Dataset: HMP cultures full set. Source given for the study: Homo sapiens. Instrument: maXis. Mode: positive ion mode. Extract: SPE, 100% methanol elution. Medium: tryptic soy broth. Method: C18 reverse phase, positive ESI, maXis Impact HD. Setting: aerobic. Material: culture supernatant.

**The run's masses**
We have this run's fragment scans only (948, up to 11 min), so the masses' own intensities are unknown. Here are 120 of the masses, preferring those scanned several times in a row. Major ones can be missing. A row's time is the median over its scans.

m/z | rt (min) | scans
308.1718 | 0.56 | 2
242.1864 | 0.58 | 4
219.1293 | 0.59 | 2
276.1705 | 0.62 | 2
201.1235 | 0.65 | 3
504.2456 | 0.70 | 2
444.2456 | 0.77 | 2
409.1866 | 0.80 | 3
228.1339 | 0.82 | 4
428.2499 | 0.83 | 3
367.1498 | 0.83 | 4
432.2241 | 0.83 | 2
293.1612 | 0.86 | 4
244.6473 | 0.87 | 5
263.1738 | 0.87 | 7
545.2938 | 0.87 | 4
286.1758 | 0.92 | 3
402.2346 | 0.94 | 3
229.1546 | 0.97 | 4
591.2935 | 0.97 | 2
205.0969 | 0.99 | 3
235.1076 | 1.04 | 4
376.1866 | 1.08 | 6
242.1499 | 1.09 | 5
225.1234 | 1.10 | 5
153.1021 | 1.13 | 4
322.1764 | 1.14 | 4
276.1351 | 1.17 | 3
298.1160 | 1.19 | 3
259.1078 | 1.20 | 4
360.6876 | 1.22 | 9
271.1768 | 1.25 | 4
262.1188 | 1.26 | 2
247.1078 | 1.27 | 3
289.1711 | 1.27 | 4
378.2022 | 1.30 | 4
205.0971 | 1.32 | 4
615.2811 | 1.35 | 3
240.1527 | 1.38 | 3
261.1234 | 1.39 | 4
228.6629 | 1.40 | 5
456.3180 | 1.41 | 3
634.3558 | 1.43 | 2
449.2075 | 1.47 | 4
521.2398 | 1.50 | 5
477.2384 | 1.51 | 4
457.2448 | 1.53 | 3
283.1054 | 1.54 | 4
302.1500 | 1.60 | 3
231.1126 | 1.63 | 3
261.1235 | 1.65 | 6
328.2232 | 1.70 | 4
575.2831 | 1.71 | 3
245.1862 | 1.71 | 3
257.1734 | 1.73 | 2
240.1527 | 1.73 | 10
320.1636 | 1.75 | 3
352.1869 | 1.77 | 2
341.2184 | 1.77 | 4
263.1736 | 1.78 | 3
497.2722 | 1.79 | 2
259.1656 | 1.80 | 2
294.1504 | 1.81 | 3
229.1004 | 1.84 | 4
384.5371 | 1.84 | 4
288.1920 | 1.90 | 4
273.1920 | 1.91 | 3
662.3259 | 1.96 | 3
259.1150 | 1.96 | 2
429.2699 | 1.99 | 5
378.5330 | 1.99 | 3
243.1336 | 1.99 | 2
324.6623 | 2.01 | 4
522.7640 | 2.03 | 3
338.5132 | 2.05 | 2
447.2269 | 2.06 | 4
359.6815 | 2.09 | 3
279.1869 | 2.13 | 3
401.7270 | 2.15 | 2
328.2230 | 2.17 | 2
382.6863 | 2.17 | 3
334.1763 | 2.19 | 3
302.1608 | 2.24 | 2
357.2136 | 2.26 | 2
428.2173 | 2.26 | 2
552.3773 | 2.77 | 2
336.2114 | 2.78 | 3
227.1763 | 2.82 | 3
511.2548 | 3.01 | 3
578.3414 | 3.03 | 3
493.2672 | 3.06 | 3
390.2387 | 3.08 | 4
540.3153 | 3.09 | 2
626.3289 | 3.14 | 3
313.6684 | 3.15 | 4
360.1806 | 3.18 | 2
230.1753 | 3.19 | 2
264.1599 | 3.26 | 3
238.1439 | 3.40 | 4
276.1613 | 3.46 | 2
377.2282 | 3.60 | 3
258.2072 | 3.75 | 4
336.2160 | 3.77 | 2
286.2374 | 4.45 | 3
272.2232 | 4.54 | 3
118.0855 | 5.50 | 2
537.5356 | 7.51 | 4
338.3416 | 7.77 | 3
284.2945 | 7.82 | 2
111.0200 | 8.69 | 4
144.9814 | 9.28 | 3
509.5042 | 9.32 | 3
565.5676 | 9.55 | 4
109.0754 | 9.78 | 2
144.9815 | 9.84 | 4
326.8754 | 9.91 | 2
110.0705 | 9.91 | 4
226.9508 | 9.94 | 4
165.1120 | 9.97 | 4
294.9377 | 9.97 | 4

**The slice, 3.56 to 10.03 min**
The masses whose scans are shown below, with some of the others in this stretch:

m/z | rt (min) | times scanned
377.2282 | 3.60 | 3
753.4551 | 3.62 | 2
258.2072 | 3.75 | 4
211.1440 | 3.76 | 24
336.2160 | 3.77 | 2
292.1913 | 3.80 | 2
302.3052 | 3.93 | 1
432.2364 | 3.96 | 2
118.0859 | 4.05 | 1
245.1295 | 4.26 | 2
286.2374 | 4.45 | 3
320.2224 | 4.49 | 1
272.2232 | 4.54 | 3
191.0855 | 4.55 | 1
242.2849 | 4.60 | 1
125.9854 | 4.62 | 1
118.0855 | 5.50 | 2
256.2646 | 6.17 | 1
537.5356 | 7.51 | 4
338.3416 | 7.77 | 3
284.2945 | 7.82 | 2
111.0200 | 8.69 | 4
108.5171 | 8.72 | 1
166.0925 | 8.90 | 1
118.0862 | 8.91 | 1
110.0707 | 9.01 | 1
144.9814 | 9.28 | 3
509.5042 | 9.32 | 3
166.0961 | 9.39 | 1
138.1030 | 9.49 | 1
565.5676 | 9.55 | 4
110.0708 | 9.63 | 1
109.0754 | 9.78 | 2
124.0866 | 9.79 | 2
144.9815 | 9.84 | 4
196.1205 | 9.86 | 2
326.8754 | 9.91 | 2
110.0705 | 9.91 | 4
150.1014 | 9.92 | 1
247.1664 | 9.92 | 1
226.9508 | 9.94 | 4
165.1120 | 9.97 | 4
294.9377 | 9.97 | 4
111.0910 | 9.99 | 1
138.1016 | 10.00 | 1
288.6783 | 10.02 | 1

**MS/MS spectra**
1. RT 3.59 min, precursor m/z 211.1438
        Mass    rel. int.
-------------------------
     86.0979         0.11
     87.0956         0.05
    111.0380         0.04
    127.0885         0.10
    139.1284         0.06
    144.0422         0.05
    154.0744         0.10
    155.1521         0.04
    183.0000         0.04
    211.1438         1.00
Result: Ion C11H19N2O2+, likely [M+H]+ of C11H18N2O2; structure open.

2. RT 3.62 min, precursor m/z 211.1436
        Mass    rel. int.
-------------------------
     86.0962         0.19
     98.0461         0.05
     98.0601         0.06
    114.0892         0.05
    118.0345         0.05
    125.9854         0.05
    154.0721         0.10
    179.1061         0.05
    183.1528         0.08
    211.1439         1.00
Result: Tentatively Cyclo(proline-leucine), CC(C)CC1NC(=O)C2CCCN2C1=O or a related isomer (C11H18N2O2, [M+H]+).

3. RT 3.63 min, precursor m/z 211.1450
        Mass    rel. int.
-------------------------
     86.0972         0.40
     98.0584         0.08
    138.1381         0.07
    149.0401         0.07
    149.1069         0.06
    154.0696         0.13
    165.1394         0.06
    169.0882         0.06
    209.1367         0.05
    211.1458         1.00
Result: Neutral losses: CH2O2 to 165.1394. Small ions: 165.1394 C10H17N2+, 149.1069 C9H13N2+, 86.0972 C5H12N+.

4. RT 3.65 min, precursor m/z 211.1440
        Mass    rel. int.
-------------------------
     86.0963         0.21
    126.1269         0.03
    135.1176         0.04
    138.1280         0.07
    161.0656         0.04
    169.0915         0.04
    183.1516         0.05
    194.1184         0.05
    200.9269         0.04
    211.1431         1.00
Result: Ion C11H19N2O2+, likely [M+H]+ of C11H18N2O2; structure open.

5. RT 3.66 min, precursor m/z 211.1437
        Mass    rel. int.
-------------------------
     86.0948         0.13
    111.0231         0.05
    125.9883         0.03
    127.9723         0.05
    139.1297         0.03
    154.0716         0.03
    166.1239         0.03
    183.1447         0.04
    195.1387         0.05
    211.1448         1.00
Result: Ion C11H19N2O2+, likely [M+H]+ of C11H18N2O2; structure open.

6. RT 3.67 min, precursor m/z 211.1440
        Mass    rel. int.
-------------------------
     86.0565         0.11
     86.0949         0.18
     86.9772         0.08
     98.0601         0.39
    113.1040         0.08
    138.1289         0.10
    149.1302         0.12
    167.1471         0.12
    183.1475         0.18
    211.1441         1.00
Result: Tentatively Cyclo(proline-leucine), CC(C)CC1NC(=O)C2CCCN2C1=O or a related isomer (C11H18N2O2, [M+H]+).

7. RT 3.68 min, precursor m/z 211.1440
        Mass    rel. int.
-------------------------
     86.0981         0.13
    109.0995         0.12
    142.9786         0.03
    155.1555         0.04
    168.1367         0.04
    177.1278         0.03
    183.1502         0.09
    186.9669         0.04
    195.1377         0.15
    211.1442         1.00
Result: Ion C11H19N2O2+, likely [M+H]+ of C11H18N2O2; structure open.

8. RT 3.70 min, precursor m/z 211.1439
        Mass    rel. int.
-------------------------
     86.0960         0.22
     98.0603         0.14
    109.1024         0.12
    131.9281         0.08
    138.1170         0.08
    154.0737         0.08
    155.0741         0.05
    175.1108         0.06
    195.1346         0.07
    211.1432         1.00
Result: Ion C11H19N2O2+, likely [M+H]+ of C11H18N2O2; structure open.

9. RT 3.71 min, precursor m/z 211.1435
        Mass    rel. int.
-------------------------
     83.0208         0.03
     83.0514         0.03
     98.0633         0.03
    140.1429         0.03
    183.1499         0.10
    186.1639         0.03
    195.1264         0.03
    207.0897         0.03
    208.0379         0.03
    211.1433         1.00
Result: Tentatively Cyclo(proline-leucine), CC(C)CC1NC(=O)C2CCCN2C1=O or a related isomer (C11H18N2O2, [M+H]+).

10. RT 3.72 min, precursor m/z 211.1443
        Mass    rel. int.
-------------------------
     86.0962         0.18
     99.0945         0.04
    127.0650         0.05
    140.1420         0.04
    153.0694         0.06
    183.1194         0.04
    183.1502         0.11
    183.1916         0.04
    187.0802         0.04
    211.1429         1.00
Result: Ion C11H19N2O2+, likely [M+H]+ of C11H18N2O2; structure open. Likely class: Carboxylic acids and derivatives.
Peaks: 86.0962 C5H12N+; 140.1420 C9H18N+ loss of C2HNO2; 183.1502 C10H19N2O+ loss of CO; 211.1429 precursor
Chance of each structure for C11H18N2O2 [M+H]+: Cyclo(proline-leucine), CC(C)CC1NC(=O)C2CCCN2C1=O: 0.22; CCCCC1NC(=O)C2CCCN2C1=O: 0.04; other: 0.74

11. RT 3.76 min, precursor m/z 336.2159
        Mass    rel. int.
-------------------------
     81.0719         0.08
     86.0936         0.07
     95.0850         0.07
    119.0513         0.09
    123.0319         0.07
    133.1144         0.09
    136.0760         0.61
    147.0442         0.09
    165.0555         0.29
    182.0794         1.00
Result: Likely C10:0 N-Acyl Tyrosine, CCCCCCCCCC(=O)NC(Cc1ccc(O)cc1)C(=O)O or a close isomer (C19H29NO4, [M+H]+). Likely class: Carboxylic acids and derivatives.
Peaks: 95.0850 C7H11+; 136.0760 C8H10NO+; 147.0442 C9H7O2+; 165.0555 C9H9O3+; 182.0794 C9H12NO3+
Chance of each structure for C19H29NO4 [M+H]+: C10:0 N-Acyl Tyrosine, CCCCCCCCCC(=O)NC(Cc1ccc(O)cc1)C(=O)O: 0.34; other: 0.66

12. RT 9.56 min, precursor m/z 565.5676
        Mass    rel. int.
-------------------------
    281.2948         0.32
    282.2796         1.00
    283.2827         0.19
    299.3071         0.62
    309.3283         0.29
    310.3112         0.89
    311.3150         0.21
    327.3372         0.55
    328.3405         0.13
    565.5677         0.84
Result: Likely N-[2-(hexadecanoylamino)ethyl]octadecanamide, CCCCCCCCCCCCCCCCCC(=O)NCCNC(=O)CCCCCCCCCCCCCCC or a close isomer (C36H72N2O2, [M+H]+). Likely class: Fatty Acyls.
Peaks: 281.2948 C18H37N2+; 282.2796 C18H36NO+; 299.3071 C18H39N2O+; 310.3112 C20H40NO+; 327.3372 C20H43N2O+; 565.5677 precursor

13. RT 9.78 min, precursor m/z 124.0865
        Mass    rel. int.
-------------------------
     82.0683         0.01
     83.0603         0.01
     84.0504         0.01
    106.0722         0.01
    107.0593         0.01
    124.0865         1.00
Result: Ion formula C6H10N3+; adduct and structure open.

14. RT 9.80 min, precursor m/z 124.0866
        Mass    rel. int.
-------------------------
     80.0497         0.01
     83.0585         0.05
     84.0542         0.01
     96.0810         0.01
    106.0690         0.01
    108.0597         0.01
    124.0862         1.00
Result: Ion formula C6H10N3+; adduct and structure open. A better scan would help confirm this.

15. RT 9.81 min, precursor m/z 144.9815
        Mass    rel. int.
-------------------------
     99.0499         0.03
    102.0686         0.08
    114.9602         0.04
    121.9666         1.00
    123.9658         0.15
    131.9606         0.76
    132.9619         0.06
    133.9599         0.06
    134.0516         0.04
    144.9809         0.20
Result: Likely inorganic or metal-containing ion.

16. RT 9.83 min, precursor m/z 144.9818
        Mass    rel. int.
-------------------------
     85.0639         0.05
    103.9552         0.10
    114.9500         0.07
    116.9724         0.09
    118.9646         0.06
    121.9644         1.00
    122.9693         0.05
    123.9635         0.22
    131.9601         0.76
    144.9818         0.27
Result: Likely inorganic or metal-containing ion.

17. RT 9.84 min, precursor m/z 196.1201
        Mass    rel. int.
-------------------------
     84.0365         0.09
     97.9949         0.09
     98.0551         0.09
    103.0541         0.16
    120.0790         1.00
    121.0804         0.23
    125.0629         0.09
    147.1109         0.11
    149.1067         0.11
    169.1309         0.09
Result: Small ions: 149.1067 C9H13N2+.

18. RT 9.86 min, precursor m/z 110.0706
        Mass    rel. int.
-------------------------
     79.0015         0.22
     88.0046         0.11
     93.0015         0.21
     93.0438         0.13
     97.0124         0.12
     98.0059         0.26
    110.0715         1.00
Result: Ion formula C5H8N3+; adduct and structure open. A better scan would help confirm this.

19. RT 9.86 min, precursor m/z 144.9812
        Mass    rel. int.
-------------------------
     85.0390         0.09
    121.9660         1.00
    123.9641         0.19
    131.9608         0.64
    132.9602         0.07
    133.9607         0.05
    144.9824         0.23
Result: Likely inorganic or metal-containing ion.

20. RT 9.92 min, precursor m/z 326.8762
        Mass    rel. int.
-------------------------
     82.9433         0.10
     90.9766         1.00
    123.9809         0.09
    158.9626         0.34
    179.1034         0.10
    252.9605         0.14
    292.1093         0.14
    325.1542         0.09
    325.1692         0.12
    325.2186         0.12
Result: Probably not a sample metabolite as such: salt cluster ion, C2H4O4Cl2F3Na3K+. A better scan would help confirm this.

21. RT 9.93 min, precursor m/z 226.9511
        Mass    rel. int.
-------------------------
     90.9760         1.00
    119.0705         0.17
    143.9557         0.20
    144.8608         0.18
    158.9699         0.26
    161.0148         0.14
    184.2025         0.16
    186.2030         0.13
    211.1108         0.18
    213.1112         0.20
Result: Likely salt cluster ion. A better scan would help confirm this.

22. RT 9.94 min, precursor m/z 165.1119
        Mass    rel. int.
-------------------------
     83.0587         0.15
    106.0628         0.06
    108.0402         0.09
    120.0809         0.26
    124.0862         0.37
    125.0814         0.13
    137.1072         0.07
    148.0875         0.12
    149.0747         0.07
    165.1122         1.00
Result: Tentative composition C8H13N4+. A better scan would help confirm this.

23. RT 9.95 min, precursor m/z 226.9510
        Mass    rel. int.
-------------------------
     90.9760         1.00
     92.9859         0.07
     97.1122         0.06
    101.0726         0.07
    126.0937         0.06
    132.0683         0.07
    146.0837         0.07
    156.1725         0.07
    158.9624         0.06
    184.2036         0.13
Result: Likely salt cluster ion. A better scan would help confirm this.

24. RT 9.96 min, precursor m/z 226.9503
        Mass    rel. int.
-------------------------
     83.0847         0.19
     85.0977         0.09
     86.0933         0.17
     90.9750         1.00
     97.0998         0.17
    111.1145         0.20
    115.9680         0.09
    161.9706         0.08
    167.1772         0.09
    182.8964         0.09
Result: Tentative composition C5H7O4S3+. A better scan would help confirm this. Some main peaks are unassigned, so the spectrum may be mixed.

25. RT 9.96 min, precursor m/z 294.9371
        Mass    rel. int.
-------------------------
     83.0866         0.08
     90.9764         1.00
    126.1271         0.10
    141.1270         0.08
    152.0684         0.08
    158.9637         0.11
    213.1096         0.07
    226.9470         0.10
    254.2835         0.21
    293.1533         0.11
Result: No confident match or formula.

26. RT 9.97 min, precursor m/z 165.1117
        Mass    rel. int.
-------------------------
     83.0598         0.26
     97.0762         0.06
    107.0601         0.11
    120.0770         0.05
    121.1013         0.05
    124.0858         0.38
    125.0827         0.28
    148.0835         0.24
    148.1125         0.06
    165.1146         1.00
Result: Tentative composition C8H13N4+.
Peaks: 83.0598 C4H7N2+ loss of C4H6N2; 97.0762 C5H9N2+ loss of C3H4N2; 107.0601 C6H7N2+ loss of C2H6N2; 124.0858 C6H10N3+ loss of C2H3N; 125.0827 C5H9N4+ loss of C3H4; 165.1146 precursor

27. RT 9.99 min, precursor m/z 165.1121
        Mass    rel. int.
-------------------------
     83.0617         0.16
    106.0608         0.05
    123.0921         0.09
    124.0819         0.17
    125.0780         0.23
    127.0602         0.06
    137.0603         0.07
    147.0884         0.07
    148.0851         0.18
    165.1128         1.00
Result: Tentative composition C8H13N4+. A better scan would help confirm this.

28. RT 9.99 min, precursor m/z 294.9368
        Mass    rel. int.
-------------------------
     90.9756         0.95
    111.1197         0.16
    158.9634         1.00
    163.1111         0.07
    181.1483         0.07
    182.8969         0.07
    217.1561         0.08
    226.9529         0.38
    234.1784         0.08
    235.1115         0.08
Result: Unassigned.

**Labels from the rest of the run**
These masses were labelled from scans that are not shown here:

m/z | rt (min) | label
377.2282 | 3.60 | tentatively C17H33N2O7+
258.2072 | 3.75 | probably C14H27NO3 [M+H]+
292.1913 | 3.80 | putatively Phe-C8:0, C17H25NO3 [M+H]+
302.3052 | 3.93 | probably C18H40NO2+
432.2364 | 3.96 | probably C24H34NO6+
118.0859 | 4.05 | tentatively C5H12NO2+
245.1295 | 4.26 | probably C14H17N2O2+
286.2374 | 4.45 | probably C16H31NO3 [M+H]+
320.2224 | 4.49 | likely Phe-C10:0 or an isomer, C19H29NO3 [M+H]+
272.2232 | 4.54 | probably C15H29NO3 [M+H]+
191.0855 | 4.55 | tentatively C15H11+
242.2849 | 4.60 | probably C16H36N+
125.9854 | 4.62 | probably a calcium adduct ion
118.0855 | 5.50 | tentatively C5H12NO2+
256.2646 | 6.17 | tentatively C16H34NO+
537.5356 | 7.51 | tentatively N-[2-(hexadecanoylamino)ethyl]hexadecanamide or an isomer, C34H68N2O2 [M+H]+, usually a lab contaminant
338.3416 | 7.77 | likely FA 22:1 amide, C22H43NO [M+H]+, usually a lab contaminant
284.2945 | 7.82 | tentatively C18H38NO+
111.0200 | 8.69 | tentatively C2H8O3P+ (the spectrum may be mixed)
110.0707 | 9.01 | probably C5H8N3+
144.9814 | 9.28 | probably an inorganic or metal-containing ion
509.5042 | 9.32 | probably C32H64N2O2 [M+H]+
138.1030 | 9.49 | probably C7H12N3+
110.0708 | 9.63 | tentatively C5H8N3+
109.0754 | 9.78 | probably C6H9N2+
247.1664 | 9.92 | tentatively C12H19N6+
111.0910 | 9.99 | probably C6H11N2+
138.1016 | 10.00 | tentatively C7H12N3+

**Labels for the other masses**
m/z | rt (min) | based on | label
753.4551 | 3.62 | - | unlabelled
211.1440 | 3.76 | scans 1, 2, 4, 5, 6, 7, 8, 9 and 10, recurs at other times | tentatively Cyclo(proline-leucine) or an isomer, C11H18N2O2 [M+H]+ (perhaps background, or a peak's tail)
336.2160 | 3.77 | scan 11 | likely C10:0 N-Acyl Tyrosine or an isomer, C19H29NO4 [M+H]+
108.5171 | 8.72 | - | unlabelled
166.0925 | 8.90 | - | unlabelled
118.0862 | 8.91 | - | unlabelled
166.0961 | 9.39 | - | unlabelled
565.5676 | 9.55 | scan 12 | likely N-[2-(hexadecanoylamino)ethyl]octadecanamide or an isomer, C36H72N2O2 [M+H]+, usually a lab contaminant
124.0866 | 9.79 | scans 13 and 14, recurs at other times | probably C6H10N3+ (perhaps background, or a peak's tail)
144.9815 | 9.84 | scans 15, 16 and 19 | probably an inorganic or metal-containing ion
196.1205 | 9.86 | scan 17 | unlabelled
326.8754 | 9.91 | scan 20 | probably a salt cluster ion
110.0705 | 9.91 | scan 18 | probably C5H8N3+
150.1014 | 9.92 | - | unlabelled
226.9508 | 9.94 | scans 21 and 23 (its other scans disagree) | probably a salt cluster ion
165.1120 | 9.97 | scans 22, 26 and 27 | tentatively C8H13N4+
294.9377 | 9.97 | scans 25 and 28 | unlabelled
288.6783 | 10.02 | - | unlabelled